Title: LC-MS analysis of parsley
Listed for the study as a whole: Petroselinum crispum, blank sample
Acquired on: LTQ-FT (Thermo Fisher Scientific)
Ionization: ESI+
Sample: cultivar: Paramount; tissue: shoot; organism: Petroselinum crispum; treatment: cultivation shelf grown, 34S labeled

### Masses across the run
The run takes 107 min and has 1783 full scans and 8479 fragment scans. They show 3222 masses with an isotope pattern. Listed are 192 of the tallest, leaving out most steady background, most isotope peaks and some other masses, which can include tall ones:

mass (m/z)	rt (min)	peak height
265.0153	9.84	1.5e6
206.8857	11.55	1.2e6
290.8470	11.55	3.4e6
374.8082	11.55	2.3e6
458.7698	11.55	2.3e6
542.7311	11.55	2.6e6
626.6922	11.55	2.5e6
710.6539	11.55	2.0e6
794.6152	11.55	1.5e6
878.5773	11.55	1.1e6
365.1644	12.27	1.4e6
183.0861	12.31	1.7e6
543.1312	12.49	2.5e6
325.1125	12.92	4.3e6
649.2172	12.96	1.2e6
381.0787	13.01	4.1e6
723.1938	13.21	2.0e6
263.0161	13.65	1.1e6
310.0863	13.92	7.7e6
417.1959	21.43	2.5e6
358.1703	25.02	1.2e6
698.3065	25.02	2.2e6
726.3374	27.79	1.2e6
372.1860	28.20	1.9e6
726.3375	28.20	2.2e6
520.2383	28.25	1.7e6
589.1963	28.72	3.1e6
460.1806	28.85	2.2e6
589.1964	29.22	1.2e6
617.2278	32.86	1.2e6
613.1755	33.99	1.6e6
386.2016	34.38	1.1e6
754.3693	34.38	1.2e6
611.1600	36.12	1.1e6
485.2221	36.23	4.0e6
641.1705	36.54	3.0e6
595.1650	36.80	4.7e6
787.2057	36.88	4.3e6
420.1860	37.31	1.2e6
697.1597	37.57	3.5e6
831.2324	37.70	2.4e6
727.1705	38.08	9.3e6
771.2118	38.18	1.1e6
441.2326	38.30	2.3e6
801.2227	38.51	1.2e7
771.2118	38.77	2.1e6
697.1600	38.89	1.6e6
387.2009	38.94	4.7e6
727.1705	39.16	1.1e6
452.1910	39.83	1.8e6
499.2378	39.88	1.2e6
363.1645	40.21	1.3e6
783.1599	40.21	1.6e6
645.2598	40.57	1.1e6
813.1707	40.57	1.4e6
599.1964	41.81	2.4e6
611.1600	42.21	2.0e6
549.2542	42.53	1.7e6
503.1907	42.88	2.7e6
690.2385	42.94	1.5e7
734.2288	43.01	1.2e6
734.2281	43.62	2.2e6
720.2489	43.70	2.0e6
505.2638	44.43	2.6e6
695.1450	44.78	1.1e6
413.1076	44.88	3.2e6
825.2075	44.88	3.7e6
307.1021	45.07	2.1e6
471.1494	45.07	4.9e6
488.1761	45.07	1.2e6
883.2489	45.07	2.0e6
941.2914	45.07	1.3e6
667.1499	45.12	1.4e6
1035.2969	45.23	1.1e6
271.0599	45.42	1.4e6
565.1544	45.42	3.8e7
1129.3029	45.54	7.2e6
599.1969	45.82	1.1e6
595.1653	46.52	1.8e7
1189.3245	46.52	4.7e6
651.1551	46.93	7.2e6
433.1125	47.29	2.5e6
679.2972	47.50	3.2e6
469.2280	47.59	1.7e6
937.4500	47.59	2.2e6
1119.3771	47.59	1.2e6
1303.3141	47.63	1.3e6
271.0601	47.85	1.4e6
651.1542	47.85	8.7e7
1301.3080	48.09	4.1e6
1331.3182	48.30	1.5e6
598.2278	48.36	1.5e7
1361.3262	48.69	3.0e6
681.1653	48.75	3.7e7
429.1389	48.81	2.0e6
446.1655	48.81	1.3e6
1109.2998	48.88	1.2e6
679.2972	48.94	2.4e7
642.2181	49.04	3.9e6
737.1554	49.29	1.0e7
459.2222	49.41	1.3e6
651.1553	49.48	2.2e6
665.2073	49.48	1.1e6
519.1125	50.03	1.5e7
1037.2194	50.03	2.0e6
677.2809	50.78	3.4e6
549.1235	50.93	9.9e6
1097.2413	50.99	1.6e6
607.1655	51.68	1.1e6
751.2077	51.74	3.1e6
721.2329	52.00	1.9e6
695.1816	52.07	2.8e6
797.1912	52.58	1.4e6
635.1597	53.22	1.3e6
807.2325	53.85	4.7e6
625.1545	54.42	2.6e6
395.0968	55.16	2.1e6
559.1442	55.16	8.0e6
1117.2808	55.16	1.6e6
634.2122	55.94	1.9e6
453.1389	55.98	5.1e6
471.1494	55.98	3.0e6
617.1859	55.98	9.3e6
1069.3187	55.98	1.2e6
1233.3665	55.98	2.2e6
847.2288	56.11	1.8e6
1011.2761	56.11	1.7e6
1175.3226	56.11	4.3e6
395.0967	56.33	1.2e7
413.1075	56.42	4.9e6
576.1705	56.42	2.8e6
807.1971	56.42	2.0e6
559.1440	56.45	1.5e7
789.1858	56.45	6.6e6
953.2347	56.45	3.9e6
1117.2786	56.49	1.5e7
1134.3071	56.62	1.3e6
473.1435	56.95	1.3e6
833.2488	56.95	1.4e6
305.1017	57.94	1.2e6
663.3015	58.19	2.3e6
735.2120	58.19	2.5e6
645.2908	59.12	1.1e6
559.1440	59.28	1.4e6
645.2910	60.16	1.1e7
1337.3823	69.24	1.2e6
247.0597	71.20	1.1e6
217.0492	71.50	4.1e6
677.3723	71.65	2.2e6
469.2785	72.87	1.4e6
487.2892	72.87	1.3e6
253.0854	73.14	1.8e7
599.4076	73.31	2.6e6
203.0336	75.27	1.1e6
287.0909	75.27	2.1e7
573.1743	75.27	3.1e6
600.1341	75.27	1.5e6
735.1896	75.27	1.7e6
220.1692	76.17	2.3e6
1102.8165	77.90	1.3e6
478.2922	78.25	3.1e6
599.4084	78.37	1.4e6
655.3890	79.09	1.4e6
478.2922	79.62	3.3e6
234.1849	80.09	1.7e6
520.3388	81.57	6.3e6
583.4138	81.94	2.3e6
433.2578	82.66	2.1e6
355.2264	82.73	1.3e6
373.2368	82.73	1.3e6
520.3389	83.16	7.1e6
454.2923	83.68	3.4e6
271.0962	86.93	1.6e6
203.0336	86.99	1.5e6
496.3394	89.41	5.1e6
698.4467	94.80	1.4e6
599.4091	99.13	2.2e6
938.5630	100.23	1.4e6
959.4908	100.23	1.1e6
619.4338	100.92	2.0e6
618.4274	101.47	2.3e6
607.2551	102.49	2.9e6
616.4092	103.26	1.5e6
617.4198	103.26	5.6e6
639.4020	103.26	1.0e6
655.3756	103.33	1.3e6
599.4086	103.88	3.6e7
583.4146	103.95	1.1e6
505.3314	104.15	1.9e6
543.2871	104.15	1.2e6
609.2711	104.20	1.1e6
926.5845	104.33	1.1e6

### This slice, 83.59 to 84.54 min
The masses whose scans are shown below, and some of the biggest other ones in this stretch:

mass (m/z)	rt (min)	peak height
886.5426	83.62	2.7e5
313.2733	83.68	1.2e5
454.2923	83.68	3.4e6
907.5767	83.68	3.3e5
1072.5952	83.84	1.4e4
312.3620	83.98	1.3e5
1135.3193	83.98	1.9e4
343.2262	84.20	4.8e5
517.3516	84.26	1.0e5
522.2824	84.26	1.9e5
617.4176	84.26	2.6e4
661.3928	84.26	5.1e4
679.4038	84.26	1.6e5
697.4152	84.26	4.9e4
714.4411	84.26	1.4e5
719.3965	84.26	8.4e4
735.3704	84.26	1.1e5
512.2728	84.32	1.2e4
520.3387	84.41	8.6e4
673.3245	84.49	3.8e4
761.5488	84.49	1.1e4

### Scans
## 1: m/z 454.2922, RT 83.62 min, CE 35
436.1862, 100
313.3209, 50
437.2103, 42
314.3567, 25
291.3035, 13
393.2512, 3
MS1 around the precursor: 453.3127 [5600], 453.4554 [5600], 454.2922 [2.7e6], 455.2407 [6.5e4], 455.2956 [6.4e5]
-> Tentative composition C21H45NO7P+. Much of the strong signal is not assigned to this ion.

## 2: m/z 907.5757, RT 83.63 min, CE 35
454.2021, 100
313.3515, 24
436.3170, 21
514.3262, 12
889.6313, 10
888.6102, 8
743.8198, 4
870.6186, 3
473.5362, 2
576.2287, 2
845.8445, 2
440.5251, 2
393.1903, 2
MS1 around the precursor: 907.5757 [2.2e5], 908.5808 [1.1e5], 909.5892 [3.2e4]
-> Tentative composition C42H89N2O14P2+. Another ion of the same compound would help confirm this.

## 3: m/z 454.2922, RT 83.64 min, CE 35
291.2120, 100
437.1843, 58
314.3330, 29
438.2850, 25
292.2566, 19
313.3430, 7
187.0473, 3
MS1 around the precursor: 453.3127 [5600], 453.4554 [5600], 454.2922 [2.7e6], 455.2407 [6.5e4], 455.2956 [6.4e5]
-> Tentative composition C21H45NO7P+. This scan alone may not settle the call.

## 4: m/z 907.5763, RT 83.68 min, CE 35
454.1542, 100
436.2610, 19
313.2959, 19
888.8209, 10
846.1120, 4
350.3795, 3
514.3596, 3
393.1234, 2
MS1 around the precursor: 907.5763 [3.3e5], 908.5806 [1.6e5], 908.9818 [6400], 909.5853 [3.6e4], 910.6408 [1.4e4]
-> A weak lead: LPE 16:0, C21H44NO7P, [2M+H]+. Another ion of the same compound would help confirm this. (p = 0.67).
Assigned peaks:
  436.2610 C24H39NO4P+

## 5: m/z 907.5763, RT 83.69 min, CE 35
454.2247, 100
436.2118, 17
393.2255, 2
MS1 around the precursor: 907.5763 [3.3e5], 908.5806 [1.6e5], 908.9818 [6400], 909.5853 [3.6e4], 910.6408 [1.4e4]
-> A weak lead: LPE 16:0, C21H44NO7P, [2M+H]+. Another ion of the same compound would help confirm this. (p = 0.67).
Assigned peaks:
  436.2118 C26H30NO5+

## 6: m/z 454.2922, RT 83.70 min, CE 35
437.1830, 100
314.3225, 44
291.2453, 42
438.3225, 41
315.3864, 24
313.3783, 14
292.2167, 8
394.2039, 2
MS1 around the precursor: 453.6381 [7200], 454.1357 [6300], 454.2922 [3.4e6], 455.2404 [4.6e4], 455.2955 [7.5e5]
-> Tentative composition C21H45NO7P+. Much of the strong signal is not assigned to this ion.

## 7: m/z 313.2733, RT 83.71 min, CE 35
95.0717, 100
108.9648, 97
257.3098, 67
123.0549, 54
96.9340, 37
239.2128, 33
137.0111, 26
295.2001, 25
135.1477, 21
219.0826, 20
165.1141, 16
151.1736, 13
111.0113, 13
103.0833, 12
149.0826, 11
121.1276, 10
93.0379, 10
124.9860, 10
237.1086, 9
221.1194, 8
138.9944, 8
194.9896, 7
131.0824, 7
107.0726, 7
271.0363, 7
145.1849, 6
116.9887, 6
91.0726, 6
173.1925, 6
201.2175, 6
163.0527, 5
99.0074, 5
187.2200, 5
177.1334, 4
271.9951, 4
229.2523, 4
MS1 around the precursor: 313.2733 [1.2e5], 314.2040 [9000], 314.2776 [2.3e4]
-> Tentative composition C19H37O3+. This scan alone may not settle the call. Much of the strong signal is not assigned to this ion.

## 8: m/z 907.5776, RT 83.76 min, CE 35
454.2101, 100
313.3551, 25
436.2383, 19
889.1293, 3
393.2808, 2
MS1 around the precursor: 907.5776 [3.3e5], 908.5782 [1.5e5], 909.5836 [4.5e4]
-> Tentative composition C42H89N2O14P2+. Another ion of the same compound would help confirm this.

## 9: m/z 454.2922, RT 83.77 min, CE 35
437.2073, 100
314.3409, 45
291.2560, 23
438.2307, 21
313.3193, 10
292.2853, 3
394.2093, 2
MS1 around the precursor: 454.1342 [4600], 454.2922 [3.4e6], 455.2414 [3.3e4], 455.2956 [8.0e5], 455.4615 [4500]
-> Tentative composition C21H45NO7P+. Much of the strong signal is not assigned to this ion.

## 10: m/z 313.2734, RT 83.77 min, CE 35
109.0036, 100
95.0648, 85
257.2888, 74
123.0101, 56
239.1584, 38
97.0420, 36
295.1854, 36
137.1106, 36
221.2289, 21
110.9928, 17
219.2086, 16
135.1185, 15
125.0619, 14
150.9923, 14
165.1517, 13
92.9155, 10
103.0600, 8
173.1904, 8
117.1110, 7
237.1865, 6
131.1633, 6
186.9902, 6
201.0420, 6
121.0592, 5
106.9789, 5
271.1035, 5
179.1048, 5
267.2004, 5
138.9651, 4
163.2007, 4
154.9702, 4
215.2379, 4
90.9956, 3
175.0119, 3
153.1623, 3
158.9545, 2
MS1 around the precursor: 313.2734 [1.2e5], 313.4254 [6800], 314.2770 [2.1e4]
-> Tentative composition C19H37O3+. This scan alone may not settle the call. Much of the strong signal is not assigned to this ion.

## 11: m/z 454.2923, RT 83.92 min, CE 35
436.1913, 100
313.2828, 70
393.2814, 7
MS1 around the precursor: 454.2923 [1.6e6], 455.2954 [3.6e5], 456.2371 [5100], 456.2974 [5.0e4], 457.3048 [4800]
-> Tentative composition C21H45NO7P+. This scan alone may not settle the call. Much of the strong signal is not assigned to this ion.

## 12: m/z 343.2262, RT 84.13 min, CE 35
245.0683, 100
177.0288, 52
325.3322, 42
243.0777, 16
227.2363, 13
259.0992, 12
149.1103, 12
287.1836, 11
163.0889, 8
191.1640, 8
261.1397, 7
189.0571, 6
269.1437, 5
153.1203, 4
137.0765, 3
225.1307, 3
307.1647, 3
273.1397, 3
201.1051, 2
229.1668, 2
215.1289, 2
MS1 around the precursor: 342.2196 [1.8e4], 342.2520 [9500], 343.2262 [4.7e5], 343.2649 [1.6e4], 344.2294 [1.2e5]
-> Tentative composition C22H31O3+. This scan alone may not settle the call. Much of the strong signal is not assigned to this ion.

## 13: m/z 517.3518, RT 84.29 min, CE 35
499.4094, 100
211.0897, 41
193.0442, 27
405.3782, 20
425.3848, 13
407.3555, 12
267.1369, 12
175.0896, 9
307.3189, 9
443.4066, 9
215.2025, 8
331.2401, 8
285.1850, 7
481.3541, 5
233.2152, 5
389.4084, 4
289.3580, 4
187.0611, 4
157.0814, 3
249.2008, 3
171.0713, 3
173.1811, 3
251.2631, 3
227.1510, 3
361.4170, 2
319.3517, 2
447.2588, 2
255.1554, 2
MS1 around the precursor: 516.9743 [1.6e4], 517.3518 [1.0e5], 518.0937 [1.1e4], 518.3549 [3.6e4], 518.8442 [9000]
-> Tentative composition C31H49O6+. This scan alone may not settle the call. Much of the strong signal is not assigned to this ion.

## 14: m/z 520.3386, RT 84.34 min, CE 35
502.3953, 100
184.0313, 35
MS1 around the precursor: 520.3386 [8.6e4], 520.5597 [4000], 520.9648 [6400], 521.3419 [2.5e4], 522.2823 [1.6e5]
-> Tentative composition C26H51NO7P+. This scan alone may not settle the call. Much of the strong signal is not assigned to this ion.

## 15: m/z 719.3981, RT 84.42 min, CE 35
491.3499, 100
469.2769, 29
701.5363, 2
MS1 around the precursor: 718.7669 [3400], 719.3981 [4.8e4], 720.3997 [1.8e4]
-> No confident formula. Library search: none.

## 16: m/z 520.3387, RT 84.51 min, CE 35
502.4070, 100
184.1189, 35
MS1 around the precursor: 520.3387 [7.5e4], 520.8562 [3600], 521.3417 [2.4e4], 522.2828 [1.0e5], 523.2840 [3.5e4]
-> Tentative composition C26H51NO7P+. This scan alone may not settle the call. Much of the strong signal is not assigned to this ion.

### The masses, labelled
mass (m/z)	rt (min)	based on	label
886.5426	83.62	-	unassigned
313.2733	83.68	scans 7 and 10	tentatively C19H37O3+ (the spectrum may be mixed)
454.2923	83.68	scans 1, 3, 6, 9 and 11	tentatively C21H45NO7P+ (the spectrum may be mixed)
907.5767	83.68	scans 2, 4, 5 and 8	tentatively LPE 16:0, C21H44NO7P [2M+H]+
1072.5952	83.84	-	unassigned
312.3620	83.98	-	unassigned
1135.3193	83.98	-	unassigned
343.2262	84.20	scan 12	tentatively C22H31O3+ (the spectrum may be mixed)
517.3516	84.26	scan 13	tentatively C31H49O6+ (the spectrum may be mixed)
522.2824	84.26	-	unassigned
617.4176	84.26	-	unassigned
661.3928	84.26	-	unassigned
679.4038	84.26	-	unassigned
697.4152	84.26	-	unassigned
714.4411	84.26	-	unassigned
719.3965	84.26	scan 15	unassigned
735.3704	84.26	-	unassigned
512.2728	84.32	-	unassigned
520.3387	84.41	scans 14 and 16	tentatively C26H51NO7P+ (the spectrum may be mixed)
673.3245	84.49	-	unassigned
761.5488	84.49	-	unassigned